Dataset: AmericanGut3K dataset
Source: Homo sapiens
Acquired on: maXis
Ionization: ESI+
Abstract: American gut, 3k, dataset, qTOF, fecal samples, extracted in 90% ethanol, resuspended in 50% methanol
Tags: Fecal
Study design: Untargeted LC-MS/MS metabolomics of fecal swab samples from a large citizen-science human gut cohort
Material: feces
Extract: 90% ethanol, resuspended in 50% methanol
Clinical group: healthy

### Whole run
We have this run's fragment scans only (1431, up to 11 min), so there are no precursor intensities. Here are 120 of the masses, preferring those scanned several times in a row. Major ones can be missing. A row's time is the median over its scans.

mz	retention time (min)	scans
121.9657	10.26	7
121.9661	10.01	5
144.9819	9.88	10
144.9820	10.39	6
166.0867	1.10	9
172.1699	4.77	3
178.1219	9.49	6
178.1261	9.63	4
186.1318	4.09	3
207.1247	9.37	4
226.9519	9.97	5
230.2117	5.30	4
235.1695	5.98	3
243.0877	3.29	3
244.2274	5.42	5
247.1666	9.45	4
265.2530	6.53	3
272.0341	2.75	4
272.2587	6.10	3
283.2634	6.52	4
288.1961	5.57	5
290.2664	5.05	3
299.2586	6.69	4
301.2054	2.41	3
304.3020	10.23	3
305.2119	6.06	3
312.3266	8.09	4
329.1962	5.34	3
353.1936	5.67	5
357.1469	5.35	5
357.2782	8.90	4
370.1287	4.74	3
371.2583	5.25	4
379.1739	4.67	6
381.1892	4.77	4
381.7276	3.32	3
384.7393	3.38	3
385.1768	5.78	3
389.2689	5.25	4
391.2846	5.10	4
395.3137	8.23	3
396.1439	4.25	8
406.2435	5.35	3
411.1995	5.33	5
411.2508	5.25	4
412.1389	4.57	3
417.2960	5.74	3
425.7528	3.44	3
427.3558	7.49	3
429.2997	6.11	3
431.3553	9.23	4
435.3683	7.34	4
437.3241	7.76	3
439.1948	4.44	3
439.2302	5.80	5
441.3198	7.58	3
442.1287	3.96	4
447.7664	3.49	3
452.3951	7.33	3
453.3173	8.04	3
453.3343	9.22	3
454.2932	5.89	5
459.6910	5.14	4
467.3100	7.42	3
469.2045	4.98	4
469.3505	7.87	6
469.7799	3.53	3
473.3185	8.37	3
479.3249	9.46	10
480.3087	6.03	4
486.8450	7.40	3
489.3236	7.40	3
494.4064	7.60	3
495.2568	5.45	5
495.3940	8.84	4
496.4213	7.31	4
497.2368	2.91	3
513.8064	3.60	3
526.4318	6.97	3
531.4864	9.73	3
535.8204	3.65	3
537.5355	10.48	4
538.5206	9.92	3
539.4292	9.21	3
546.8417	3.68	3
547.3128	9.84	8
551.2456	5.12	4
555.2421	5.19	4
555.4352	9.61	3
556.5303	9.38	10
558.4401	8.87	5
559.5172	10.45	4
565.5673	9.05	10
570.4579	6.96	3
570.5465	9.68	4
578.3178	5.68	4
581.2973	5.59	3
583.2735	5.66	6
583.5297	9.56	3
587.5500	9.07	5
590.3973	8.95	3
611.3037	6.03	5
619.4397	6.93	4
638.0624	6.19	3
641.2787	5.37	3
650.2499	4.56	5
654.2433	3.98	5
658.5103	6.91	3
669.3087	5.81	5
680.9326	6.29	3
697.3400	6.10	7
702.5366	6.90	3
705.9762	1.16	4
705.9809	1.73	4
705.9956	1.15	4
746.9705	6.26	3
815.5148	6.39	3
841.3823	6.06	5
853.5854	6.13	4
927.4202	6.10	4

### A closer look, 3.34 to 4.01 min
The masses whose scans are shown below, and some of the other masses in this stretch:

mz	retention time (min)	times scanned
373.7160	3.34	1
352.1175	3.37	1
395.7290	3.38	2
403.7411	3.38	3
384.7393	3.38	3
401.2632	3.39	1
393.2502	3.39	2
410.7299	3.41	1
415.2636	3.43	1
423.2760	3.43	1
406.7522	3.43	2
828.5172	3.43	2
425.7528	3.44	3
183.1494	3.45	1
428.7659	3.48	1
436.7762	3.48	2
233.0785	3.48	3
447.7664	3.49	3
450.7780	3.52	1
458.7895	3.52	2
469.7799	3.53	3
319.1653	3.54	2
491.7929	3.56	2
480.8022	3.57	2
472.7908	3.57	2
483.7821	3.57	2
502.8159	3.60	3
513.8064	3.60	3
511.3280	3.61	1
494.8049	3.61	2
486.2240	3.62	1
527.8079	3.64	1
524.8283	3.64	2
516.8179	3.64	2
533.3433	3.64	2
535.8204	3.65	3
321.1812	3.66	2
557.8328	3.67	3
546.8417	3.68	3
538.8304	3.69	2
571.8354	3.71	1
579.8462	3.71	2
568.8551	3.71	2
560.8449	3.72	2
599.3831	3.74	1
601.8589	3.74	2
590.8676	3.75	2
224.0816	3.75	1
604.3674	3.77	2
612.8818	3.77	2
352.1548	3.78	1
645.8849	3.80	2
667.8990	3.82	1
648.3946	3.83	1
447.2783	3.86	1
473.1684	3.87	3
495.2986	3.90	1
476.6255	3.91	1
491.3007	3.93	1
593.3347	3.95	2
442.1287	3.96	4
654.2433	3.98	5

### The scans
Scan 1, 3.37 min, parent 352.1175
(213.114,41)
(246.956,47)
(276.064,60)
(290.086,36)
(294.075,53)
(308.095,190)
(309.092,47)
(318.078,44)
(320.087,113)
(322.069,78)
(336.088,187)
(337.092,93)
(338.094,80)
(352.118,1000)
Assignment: Ion C20H18NO5+, likely [M+H]+ of C20H17NO5; structure open.

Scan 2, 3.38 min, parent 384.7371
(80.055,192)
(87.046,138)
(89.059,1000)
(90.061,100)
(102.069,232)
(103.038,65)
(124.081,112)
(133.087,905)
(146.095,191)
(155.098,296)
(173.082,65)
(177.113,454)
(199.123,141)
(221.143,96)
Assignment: Fragments with one fitting formula: 103.038 C4H7O3+, 89.059 C4H9O2+. Possible markers: 89.059 (polyethylene glycol unit). No confident formula. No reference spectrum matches.

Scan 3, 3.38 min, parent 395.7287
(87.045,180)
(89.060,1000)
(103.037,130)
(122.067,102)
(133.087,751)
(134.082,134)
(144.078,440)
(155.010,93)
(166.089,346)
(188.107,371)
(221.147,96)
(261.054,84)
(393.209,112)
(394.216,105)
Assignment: Fragments with one fitting formula: 134.082 C5H12NO3+, 89.060 C4H9O2+. Possible markers: 89.060 (polyethylene glycol unit). No confident formula. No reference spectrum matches.

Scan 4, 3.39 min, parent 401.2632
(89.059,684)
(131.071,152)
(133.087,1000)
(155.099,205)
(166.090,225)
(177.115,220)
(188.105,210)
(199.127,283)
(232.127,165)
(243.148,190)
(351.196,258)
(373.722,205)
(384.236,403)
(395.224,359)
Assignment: Precursor loses NH3 to 384.236. Fragments with one fitting formula: 89.059 C4H9O2+. Possible markers: 89.059 (polyethylene glycol unit). No confident formula. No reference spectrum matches.

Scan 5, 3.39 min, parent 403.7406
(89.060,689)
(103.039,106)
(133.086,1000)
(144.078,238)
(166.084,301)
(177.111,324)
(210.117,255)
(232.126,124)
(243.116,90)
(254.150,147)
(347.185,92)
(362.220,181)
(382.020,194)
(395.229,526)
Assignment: Fragments with one fitting formula: 133.086 C6H13O3+, 103.039 C4H7O3+, 89.060 C4H9O2+. Possible markers: 133.086 (polyethylene glycol unit), 89.060 (polyethylene glycol unit). No confident formula. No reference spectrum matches.

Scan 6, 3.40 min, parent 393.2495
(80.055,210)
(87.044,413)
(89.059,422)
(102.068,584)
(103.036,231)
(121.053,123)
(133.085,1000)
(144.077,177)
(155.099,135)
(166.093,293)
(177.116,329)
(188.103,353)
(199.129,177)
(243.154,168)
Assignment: Fragments with one fitting formula: 89.059 C4H9O2+, 87.044 C4H7O2+. Possible markers: 89.059 (polyethylene glycol unit). Ranked ion formulas (unconfirmed): C20H33N4O4+, score 0.11. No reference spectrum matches.

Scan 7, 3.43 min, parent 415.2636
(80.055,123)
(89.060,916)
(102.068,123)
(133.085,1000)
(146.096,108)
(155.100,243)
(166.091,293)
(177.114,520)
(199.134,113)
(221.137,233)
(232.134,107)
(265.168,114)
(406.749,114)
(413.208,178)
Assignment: Fragments with one fitting formula: 146.096 C10H12N+, 89.060 C4H9O2+. Possible markers: 89.060 (polyethylene glycol unit). No confident formula. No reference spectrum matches.

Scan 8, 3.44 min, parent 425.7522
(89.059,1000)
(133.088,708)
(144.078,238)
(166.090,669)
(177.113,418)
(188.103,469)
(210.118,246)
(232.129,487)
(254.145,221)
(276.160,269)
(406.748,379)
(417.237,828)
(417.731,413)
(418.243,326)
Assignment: Fragments with one fitting formula: 89.059 C4H9O2+. Possible markers: 89.059 (polyethylene glycol unit). No confident formula. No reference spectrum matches.

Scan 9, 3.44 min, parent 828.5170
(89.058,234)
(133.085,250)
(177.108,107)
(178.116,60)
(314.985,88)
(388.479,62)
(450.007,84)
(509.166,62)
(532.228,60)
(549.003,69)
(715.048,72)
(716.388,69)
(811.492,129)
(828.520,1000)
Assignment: Tentative composition C36H78NO19+. A better scan would help confirm this.

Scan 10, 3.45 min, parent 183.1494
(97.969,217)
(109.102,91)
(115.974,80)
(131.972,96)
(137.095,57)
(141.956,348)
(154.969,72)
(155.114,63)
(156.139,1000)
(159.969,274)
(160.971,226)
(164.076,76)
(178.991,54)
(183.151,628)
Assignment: Precursor loses HCN to 156.139. Fragments with one fitting formula: 156.139 C9H18NO+, 109.102 C8H13+. No confident formula. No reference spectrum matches.

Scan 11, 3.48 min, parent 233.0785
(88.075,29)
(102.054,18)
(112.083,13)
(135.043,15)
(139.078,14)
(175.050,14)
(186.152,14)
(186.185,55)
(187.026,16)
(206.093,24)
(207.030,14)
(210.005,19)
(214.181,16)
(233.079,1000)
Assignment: Tentative composition C11H14NaO4+. A better scan would help confirm this.

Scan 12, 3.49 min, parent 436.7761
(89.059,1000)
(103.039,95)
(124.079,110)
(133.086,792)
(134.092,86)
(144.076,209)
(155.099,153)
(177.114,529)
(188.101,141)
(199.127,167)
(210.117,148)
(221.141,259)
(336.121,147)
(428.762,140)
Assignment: Fragments with one fitting formula: 133.086 C6H13O3+, 103.039 C4H7O3+, 89.059 C4H9O2+. Possible markers: 133.086 (polyethylene glycol unit), 89.059 (polyethylene glycol unit). No confident formula. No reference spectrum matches.

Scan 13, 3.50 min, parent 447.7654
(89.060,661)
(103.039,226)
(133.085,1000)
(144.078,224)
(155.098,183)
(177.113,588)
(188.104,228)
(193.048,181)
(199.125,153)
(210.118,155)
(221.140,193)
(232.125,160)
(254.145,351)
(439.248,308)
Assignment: Fragments with one fitting formula: 103.039 C4H7O3+, 89.060 C4H9O2+. Possible markers: 89.060 (polyethylene glycol unit). No confident formula. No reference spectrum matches.

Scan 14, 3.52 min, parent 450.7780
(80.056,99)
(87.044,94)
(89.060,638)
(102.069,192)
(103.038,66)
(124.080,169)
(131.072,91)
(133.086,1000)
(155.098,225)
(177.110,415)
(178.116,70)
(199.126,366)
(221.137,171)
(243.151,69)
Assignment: Fragments with one fitting formula: 133.086 C6H13O3+, 103.038 C4H7O3+, 89.060 C4H9O2+, 87.044 C4H7O2+. Possible markers: 133.086 (polyethylene glycol unit), 89.060 (polyethylene glycol unit). No confident formula. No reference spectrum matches.

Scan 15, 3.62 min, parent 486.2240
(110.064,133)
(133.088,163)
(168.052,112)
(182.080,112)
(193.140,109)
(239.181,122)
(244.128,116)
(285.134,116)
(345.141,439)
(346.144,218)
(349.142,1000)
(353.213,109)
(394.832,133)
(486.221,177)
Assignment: Tentative composition C25H32N3O7+. A better scan would help confirm this.
Peak formulas, by exact mass:
  168.052 C7H8N2O3+•
  182.080 C9H12NO3+
  244.128 C10H18N3O4+
  285.134 C14H21O6+
  349.142 C22H21O4+
  486.221 precursor

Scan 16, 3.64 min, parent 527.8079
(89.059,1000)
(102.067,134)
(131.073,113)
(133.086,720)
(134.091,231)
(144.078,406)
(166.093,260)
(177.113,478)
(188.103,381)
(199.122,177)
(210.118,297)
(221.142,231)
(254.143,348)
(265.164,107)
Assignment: Fragments with one fitting formula: 133.086 C6H13O3+, 89.059 C4H9O2+. Possible markers: 133.086 (polyethylene glycol unit), 89.059 (polyethylene glycol unit). No confident formula. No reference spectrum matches.

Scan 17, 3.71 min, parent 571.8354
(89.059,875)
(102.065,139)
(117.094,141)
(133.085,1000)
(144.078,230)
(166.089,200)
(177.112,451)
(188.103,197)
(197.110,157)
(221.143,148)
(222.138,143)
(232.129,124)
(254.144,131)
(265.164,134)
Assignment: Fragments with one fitting formula: 102.065 C3H8N3O+, 89.059 C4H9O2+. Possible markers: 89.059 (polyethylene glycol unit). No confident formula. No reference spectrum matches.

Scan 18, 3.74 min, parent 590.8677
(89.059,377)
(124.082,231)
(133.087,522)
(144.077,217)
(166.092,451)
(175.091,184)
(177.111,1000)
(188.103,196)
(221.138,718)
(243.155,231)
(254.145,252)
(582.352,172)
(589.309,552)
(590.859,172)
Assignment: Fragments with one fitting formula: 133.087 C6H13O3+, 89.059 C4H9O2+. Possible markers: 133.087 (polyethylene glycol unit), 89.059 (polyethylene glycol unit). No confident formula. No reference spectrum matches.

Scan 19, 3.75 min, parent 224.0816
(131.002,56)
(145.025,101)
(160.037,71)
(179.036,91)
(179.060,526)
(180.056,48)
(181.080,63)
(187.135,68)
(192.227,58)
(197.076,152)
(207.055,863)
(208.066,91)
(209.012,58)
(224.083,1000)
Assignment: Precursor loses NH3 to 207.055, CH3NO to 179.060. Ranked ion formulas (unconfirmed): C13H10N3O+, score 0.97. The first would be C13H9N3O as [M+H]+. Under C13H10N3O+: assigned product ions: 207.055 C13H7N2O+, 179.060 C12H7N2+. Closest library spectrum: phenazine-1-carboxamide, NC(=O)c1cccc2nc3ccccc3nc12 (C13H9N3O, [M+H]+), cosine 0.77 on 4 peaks; too weak to name it.

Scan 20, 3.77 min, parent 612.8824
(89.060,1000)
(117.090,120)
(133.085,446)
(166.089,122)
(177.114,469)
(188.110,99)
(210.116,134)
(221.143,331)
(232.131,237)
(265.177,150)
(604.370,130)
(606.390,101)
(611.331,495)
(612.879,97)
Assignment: Fragments with one fitting formula: 89.060 C4H9O2+. Possible markers: 89.060 (polyethylene glycol unit). No confident formula. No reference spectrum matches.

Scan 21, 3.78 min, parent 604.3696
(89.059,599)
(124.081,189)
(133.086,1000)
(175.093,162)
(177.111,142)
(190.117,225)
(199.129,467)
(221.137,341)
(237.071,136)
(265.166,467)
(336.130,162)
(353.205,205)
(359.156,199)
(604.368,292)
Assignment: Tentative composition C30H54NO11+.
Peak formulas, by exact mass:
  89.059 C4H9O2+
  133.086 C6H13O3+
  177.111 C8H17O4+
  221.137 C10H21O5+
  265.166 C15H23NO3+•
  336.130 C13H22NO9+
  359.156 C16H25NO8+•
  604.368 precursor

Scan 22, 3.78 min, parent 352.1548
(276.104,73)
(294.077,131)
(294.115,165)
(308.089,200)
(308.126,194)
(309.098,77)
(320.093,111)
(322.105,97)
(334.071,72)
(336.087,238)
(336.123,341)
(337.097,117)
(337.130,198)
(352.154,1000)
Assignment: The ion is C21H22NO4+.

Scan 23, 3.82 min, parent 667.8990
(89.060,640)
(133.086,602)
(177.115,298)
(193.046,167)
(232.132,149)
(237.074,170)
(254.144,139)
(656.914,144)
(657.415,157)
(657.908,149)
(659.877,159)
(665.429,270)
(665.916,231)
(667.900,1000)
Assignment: Fragments with one fitting formula: 133.086 C6H13O3+, 89.060 C4H9O2+. Possible markers: 133.086 (polyethylene glycol unit), 89.060 (polyethylene glycol unit). No confident formula. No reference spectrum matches.

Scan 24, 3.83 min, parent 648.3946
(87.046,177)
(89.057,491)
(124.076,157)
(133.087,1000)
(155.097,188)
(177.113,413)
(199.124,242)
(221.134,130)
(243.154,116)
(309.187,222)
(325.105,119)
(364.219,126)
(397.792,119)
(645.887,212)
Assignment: Tentative composition C32H58NO12+. A better scan would help confirm this.

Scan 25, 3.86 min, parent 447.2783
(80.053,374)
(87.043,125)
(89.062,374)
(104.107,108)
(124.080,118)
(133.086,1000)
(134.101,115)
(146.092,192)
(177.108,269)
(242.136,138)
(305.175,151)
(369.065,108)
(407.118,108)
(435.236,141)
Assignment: Fragments with one fitting formula: 104.107 C5H14NO+, 87.043 C4H7O2+. No confident formula. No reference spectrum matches.

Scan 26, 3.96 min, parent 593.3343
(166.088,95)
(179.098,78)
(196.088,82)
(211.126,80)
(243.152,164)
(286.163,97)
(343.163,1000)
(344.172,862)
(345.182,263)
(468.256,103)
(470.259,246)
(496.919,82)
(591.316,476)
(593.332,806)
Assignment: Ion C33H45N4O6+, likely [M+H]+ of C33H44N4O6; structure open. Likely class: Tetrapyrroles and derivatives. A better scan would help confirm this.
Peak formulas, by exact mass:
  343.163 C19H23N2O4+
  344.172 C19H24N2O4+•
  345.182 C19H25N2O4+
  593.332 precursor
Candidates for C33H44N4O6 [M+H]+, with the chance of each:
  CCC1=C(C)C(=O)NC1CC1=NC(=Cc2[nH]c(CC3NC(=O)C(CC)C3C)c(C)c2CCC(=O)O)C(CCC(=O)O)=C1C (in silico) (0.10)
  CCC=C(C)C(Cc1[nH]c(C=C2N=C(CC3NC(=O)C(C)=C3CC)C(C)=C2CCC(=O)O)c(CCC(=O)O)c1C)NC=O (0.03)
  not listed (0.87)

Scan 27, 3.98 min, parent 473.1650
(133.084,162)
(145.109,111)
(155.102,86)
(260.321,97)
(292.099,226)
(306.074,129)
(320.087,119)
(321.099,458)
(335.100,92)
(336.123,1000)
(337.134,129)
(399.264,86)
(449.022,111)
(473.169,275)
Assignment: No confident formula. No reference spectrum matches.

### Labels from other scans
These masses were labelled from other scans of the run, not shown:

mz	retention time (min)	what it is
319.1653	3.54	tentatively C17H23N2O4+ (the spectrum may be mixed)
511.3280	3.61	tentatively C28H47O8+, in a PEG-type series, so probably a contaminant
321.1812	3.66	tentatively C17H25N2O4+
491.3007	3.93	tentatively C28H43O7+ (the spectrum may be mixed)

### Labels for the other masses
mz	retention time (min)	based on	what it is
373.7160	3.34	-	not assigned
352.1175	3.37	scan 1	probably C20H17NO5 [M+H]+
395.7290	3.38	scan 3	not assigned
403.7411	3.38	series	probably an ethoxylated polymer, in a series 44.026 Da apart in neutral mass
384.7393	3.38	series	probably an ethoxylated polymer, in a series 44.026 Da apart in neutral mass
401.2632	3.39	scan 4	not assigned
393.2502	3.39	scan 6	not assigned
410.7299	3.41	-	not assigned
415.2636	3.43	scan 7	not assigned
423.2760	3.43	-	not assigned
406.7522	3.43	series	probably an ethoxylated polymer, in a series 44.026 Da apart in neutral mass
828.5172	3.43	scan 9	tentatively C36H78NO19+
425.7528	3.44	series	probably an ethoxylated polymer, in a series 44.026 Da apart in neutral mass
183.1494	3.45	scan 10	not assigned
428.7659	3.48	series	probably an ethoxylated polymer, in a series 44.026 Da apart in neutral mass
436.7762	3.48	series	probably an ethoxylated polymer, in a series 44.026 Da apart in neutral mass
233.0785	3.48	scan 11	tentatively C11H14NaO4+
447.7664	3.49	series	probably an ethoxylated polymer, in a series 44.026 Da apart in neutral mass
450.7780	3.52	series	probably an ethoxylated polymer, in a series 44.026 Da apart in neutral mass
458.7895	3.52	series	probably an ethoxylated polymer, in a series 44.026 Da apart in neutral mass
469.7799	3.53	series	probably an ethoxylated polymer, in a series 44.026 Da apart in neutral mass
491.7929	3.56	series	probably an ethoxylated polymer, in a series 44.026 Da apart in neutral mass
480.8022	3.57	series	probably an ethoxylated polymer, in a series 44.026 Da apart in neutral mass
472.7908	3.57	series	probably an ethoxylated polymer, in a series 44.026 Da apart in neutral mass
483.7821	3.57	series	probably an ethoxylated polymer, in a series 44.026 Da apart in neutral mass
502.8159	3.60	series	probably an ethoxylated polymer, in a series 44.026 Da apart in neutral mass
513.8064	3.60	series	probably an ethoxylated polymer, in a series 44.026 Da apart in neutral mass
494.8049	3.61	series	probably an ethoxylated polymer, in a series 44.026 Da apart in neutral mass
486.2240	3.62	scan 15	tentatively C25H32N3O7+
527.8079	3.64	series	probably an ethoxylated polymer, in a series 44.026 Da apart in neutral mass
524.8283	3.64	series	probably an ethoxylated polymer, in a series 44.026 Da apart in neutral mass
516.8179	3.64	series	probably an ethoxylated polymer, in a series 44.026 Da apart in neutral mass
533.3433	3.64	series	probably an ethoxylated polymer, in a series 44.026 Da apart in neutral mass
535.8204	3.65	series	probably an ethoxylated polymer, in a series 44.026 Da apart in neutral mass
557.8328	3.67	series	probably an ethoxylated polymer, in a series 44.026 Da apart in neutral mass
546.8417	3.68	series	probably an ethoxylated polymer, in a series 44.026 Da apart in neutral mass
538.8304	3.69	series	probably an ethoxylated polymer, in a series 44.026 Da apart in neutral mass
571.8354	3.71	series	probably an ethoxylated polymer, in a series 44.026 Da apart in neutral mass
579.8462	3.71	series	probably an ethoxylated polymer, in a series 44.026 Da apart in neutral mass
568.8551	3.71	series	probably an ethoxylated polymer, in a series 44.026 Da apart in neutral mass
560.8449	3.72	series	probably an ethoxylated polymer, in a series 44.026 Da apart in neutral mass
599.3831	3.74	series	probably an ethoxylated polymer, in a series 44.026 Da apart in neutral mass
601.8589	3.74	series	probably an ethoxylated polymer, in a series 44.026 Da apart in neutral mass
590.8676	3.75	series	probably an ethoxylated polymer, in a series 44.026 Da apart in neutral mass
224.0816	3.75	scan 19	not assigned
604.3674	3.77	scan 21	tentatively C30H54NO11+
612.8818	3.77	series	probably an ethoxylated polymer, in a series 44.026 Da apart in neutral mass
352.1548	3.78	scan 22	probably C21H22NO4+
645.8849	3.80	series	probably an ethoxylated polymer, in a series 44.026 Da apart in neutral mass
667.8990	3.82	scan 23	not assigned
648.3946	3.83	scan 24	tentatively C32H58NO12+
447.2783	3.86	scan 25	not assigned
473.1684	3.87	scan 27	not assigned
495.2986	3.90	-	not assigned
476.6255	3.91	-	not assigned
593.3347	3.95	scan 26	probably C33H44N4O6 [M+H]+
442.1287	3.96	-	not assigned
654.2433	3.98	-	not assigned